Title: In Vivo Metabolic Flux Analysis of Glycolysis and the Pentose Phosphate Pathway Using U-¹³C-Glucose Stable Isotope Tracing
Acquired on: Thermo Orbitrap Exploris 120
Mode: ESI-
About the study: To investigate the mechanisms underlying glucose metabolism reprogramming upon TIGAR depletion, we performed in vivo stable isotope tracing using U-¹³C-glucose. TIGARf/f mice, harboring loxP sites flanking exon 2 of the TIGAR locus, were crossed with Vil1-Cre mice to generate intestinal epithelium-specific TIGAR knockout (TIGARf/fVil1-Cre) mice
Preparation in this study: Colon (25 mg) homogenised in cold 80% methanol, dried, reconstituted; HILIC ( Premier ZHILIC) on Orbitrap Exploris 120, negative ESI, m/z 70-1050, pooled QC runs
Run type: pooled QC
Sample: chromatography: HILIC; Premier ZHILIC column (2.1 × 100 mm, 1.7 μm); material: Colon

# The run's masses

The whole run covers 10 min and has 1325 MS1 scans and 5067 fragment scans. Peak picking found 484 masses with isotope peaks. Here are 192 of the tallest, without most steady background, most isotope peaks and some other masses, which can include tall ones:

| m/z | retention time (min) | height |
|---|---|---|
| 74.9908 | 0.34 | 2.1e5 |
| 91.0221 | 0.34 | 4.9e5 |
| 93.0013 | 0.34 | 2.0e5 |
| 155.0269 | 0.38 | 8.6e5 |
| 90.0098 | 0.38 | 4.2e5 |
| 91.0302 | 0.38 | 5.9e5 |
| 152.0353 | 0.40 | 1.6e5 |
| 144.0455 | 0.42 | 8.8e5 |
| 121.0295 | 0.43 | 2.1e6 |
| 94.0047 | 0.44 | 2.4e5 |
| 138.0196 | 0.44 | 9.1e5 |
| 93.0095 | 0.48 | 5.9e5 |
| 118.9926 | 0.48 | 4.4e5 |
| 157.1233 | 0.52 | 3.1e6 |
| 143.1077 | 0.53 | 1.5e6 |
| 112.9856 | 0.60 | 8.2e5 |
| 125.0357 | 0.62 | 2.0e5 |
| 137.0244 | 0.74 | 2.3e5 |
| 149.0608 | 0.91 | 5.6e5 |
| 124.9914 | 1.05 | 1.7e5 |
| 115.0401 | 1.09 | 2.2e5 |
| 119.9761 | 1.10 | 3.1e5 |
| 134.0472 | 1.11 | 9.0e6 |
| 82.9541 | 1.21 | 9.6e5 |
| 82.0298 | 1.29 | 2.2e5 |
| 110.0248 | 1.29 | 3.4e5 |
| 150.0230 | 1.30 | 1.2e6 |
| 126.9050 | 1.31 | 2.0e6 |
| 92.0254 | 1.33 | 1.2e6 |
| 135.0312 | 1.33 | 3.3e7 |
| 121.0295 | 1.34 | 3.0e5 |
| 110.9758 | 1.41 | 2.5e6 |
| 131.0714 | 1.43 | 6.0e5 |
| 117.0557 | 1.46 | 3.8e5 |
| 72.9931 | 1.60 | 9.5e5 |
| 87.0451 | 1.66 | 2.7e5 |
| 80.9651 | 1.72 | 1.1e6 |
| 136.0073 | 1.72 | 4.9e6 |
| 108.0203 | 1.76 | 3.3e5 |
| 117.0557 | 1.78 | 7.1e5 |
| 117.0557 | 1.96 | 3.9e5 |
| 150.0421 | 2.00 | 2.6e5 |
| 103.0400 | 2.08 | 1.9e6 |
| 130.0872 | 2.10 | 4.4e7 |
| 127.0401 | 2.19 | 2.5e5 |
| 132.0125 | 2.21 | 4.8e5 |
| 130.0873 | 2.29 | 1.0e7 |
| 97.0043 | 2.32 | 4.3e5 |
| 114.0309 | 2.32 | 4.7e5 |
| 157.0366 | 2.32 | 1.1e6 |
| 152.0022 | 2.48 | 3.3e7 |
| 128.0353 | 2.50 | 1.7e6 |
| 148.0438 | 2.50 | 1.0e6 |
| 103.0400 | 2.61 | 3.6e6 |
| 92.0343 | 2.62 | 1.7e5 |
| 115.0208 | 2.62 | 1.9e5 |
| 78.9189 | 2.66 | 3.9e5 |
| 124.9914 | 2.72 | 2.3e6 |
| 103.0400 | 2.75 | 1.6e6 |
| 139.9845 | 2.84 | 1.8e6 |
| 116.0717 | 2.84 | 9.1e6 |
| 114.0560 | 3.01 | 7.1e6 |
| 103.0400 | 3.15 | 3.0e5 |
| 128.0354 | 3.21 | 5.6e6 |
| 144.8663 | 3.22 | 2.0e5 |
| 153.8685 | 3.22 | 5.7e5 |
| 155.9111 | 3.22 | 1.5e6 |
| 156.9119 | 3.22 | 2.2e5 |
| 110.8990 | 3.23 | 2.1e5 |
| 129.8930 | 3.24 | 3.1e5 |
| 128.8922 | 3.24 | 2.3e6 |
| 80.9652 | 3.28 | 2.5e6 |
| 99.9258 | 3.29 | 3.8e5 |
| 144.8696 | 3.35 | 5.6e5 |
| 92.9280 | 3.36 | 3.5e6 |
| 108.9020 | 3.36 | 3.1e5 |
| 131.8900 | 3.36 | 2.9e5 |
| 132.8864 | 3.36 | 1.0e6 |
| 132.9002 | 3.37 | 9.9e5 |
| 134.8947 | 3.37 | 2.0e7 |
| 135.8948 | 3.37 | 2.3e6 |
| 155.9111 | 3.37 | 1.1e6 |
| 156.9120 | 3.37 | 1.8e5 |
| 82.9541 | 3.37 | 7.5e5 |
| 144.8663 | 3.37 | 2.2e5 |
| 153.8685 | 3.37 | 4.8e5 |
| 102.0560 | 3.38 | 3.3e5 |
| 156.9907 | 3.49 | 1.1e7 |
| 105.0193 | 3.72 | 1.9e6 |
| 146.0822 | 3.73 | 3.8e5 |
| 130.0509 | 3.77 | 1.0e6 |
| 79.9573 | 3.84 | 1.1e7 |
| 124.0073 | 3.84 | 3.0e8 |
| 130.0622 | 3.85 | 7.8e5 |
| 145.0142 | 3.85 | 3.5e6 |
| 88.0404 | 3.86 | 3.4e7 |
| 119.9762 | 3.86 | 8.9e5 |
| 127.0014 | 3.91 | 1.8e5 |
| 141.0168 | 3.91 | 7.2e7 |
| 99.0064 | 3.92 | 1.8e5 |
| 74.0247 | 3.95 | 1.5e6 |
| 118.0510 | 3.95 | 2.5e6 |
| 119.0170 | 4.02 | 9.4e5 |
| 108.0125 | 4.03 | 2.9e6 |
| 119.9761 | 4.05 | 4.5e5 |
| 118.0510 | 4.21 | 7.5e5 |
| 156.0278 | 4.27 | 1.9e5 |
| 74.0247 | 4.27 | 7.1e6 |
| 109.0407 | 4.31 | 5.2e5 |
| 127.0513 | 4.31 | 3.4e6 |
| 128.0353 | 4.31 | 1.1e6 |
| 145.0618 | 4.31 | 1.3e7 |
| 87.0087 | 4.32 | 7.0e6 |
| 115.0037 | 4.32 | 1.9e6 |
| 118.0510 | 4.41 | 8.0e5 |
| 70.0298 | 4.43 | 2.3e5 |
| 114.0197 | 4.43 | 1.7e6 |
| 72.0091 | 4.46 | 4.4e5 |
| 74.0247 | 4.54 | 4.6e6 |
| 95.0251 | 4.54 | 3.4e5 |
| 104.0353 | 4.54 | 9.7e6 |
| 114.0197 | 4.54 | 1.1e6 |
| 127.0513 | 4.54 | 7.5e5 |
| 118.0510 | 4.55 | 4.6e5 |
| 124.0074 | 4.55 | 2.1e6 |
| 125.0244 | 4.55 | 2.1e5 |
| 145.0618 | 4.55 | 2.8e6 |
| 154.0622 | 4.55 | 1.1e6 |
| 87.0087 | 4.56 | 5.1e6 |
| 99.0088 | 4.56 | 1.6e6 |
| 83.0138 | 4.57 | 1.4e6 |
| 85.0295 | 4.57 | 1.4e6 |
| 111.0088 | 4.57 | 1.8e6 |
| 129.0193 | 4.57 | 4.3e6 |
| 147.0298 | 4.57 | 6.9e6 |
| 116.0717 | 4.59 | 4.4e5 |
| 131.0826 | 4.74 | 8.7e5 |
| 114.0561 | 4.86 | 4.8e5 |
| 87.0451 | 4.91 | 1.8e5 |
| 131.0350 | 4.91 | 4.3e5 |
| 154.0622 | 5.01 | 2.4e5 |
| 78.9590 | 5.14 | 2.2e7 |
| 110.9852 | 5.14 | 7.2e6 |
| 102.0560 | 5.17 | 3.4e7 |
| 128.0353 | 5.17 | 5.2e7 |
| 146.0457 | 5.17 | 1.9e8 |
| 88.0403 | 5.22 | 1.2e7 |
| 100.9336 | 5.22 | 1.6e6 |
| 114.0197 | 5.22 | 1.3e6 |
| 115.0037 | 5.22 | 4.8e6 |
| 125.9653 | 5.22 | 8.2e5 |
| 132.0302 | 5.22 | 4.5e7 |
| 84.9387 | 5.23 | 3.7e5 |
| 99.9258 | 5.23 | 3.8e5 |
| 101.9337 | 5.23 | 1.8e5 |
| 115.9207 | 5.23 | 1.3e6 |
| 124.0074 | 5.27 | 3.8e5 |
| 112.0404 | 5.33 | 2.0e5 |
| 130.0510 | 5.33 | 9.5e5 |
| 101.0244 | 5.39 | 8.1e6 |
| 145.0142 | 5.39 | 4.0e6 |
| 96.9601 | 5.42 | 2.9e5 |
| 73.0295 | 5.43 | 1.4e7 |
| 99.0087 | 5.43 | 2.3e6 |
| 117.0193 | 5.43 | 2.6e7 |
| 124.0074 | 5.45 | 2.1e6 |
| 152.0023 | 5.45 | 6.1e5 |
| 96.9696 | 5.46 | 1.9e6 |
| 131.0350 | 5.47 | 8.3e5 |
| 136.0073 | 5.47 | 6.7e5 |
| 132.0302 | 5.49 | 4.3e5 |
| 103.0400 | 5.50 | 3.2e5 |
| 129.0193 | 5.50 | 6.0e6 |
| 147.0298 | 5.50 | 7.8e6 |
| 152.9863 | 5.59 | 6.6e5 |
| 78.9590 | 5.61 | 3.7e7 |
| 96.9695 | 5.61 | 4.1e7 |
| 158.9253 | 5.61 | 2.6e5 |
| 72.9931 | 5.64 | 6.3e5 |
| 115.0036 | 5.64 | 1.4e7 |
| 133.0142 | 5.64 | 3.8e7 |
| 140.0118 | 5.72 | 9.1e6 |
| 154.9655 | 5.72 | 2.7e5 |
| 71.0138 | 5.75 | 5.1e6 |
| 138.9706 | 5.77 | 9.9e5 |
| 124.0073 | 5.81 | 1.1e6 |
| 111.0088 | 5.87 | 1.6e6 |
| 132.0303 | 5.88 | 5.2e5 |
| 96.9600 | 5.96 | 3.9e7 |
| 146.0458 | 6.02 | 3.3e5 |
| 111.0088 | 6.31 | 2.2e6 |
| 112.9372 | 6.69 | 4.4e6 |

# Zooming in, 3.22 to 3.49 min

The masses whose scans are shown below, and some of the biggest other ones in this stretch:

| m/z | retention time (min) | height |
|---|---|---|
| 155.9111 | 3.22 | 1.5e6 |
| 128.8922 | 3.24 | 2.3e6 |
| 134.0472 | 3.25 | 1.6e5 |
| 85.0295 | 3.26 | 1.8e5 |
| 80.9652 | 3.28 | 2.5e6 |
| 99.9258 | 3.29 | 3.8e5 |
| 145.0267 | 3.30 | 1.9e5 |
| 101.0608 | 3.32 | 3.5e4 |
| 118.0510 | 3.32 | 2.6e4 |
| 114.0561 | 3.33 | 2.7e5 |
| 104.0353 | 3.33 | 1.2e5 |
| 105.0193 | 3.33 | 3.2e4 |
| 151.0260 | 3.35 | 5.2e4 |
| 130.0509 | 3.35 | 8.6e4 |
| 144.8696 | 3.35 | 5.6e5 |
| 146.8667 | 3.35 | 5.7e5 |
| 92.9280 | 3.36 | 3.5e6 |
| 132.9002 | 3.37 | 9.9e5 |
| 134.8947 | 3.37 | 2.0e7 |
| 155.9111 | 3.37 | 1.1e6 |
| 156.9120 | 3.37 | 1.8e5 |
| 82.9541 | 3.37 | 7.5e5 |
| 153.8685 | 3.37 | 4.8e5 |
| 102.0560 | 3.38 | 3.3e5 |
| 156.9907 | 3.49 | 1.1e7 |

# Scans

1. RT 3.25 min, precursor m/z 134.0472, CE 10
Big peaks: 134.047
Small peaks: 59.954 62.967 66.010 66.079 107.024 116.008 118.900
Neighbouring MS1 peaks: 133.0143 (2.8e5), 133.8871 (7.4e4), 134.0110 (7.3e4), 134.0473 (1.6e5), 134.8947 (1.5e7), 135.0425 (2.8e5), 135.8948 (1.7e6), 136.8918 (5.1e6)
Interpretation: Best ion formula, uncertain: C5H4N5-. The spectrum may be mixed.

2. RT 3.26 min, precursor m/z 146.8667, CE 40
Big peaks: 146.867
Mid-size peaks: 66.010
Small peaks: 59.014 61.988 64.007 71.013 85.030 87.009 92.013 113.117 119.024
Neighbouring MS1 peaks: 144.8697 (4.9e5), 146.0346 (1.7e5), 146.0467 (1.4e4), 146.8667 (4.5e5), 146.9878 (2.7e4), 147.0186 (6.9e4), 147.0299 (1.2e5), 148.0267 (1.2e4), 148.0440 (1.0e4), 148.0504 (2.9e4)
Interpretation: Formula: undetermined. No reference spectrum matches.

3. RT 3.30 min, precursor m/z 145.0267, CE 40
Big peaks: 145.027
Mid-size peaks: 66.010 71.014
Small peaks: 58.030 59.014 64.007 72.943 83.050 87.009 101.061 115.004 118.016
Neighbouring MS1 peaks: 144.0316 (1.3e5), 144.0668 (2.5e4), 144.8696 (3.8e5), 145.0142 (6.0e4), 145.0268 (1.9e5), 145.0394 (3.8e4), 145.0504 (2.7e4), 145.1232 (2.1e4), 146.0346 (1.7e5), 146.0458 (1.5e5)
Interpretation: C5HN6-; most likely C5H2N6 as [M-H]-. No structure assigned. The spectrum may be mixed.

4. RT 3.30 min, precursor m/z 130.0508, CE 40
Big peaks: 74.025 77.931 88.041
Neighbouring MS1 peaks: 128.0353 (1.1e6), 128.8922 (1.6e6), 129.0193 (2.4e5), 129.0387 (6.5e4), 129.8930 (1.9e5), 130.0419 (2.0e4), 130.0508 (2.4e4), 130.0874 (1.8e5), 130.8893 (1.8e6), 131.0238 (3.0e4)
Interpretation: Ion formula C5H8NO3-; adduct and structure open.
Annotated peaks:
  88.041 = C3H6NO2- loss of C2H2O
  74.025 = C2H4NO2- loss of C3H4O

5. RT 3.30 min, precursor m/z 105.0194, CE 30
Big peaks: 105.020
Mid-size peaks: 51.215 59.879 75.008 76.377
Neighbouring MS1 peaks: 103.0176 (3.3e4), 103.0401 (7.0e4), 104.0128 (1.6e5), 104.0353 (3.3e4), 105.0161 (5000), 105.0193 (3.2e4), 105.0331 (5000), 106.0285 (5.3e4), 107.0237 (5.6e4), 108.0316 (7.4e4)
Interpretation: Best ion formula, uncertain: C3H5O4-. A better scan would help confirm this.

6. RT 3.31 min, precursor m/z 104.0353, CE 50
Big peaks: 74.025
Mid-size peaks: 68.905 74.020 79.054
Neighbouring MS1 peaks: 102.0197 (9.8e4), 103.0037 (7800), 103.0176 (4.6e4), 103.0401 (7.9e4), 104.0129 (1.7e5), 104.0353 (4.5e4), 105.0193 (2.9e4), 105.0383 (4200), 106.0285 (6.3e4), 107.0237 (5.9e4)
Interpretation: C3H6NO3-; most likely C3H7NO3 as [M-H]-. No structure assigned.
Annotated peaks:
  74.025 = C2H4NO2- loss of CH2O
Structure candidates for C3H7NO3 [M-H]-, most likely first:
  SERINE, NC(CO)C(=O)O 0.37
  other 0.63

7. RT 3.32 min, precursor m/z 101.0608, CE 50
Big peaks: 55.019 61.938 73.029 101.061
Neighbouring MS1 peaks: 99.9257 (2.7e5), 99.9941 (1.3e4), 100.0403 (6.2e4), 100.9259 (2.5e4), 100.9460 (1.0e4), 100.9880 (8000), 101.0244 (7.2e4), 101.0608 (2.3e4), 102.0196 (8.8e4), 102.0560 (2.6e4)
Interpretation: C5H9O2-; most likely C5H10O2 as [M-H]-. No structure assigned. The spectrum may be mixed.
Annotated peaks:
  101.061 = C5H9O2- precursor
  73.029 = C3H5O2- loss of C2H4
  55.019 = C3H3O- loss of C2H6O
Structure candidates for C5H10O2 [M-H]-, most likely first:
  Ethyl propionate, CCOC(=O)CC 0.14
  other 0.86

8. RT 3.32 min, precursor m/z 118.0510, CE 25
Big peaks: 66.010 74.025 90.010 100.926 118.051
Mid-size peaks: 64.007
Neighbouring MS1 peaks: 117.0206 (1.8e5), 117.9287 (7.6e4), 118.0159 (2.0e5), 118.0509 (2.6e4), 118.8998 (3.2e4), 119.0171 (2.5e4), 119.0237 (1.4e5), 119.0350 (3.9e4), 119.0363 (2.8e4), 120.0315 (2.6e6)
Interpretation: Ion formula C4H8NO3-; adduct and structure open. The spectrum may be mixed.

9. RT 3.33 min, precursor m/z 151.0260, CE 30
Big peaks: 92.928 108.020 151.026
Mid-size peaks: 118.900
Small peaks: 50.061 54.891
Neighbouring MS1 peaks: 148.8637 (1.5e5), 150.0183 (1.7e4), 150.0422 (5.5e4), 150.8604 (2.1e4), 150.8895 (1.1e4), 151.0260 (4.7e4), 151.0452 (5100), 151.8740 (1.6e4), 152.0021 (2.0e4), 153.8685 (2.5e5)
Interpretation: Ion formula C5H3N4O2-; adduct and structure open.

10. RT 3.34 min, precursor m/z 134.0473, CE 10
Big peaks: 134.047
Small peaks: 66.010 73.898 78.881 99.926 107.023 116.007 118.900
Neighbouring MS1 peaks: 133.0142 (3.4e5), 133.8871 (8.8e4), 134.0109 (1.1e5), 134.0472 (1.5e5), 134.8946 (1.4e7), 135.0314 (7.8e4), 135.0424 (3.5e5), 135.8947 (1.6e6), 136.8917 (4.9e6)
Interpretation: Ion formula C5H4N5-; adduct and structure open. The spectrum may be mixed.

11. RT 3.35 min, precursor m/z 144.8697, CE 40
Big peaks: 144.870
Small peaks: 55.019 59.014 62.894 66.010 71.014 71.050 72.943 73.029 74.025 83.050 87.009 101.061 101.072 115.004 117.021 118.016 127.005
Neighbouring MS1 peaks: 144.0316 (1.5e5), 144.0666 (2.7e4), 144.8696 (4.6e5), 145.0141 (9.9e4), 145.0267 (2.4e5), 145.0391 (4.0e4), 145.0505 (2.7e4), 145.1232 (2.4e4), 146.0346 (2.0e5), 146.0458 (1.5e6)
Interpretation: Formula: undetermined. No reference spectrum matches. The spectrum may be mixed.

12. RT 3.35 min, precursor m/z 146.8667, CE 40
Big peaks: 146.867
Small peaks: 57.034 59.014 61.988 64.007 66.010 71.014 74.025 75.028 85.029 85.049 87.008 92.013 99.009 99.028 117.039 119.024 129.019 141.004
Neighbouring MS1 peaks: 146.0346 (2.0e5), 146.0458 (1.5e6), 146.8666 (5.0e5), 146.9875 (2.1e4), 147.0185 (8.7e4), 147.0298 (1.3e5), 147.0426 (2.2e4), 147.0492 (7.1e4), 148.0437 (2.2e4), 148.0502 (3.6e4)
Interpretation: Formula: undetermined. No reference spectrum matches.

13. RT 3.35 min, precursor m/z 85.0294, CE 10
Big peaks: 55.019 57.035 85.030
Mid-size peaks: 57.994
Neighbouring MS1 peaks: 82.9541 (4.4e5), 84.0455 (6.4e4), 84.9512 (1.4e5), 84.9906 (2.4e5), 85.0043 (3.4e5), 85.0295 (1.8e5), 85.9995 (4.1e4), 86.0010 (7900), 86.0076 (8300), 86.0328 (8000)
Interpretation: C4H5O2-; most likely C4H6O2 as [M-H]-. No structure assigned.
Annotated peaks:
  85.030 = C4H5O2- precursor
  57.035 = C3H5O- loss of CO
  55.019 = C3H3O- loss of CH2O
Structure candidates for C4H6O2 [M-H]-, most likely first:
  Methacrylic acid, C=C(C)C(=O)O 0.33
  Crotonic acid, CC=CC(=O)O 0.14
  other 0.53

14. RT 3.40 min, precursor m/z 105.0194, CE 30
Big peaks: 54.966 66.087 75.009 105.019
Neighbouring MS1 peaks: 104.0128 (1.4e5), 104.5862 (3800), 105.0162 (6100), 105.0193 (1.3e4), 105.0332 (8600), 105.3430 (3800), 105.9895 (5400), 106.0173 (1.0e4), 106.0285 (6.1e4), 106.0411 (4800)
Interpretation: Best ion formula, uncertain: C3H5O4-. The spectrum may be mixed.

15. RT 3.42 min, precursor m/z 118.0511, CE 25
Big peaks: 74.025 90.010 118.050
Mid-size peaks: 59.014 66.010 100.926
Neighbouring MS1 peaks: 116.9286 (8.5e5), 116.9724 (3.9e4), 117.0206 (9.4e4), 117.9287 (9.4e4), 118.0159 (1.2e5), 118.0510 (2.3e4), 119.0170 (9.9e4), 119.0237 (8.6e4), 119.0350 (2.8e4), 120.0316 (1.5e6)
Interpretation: Ion formula C4H8NO3-; adduct and structure open. The spectrum may be mixed.

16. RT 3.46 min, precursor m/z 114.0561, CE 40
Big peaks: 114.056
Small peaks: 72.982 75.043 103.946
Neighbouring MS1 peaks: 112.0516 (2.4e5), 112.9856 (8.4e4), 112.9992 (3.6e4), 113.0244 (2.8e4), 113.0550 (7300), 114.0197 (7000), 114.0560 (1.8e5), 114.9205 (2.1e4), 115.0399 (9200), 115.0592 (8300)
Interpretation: Best ion formula, uncertain: C5H8NO2-.

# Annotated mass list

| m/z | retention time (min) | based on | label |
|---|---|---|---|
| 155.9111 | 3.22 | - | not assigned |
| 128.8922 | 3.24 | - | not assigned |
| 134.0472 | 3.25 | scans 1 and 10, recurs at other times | tentatively C5H4N5- (the spectrum may be mixed) (perhaps background, or a peak's tail) |
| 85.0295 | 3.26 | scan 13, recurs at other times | probably C4H6O2 [M-H]- (perhaps background, or a peak's tail) |
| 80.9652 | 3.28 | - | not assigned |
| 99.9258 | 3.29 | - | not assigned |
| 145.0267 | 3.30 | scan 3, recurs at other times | probably C5H2N6 [M-H]- (the spectrum may be mixed) (perhaps background, or a peak's tail) |
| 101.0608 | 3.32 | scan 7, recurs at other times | probably C5H10O2 [M-H]- (the spectrum may be mixed) (perhaps background, or a peak's tail) |
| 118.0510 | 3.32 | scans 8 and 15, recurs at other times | probably C4H8NO3- (the spectrum may be mixed) (perhaps background, or a peak's tail) |
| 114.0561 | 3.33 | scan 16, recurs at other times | tentatively C5H8NO2- (perhaps background, or a peak's tail) |
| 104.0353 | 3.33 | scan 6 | probably C3H7NO3 [M-H]- |
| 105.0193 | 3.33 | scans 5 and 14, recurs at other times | tentatively C3H5O4- (perhaps background, or a peak's tail) |
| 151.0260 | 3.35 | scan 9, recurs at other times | probably C5H3N4O2- (perhaps background, or a peak's tail) |
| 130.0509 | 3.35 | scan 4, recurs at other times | C5H8NO3- (perhaps background, or a peak's tail) |
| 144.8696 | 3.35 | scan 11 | not assigned |
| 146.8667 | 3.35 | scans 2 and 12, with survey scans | probably an isotope peak of 144.8696 |
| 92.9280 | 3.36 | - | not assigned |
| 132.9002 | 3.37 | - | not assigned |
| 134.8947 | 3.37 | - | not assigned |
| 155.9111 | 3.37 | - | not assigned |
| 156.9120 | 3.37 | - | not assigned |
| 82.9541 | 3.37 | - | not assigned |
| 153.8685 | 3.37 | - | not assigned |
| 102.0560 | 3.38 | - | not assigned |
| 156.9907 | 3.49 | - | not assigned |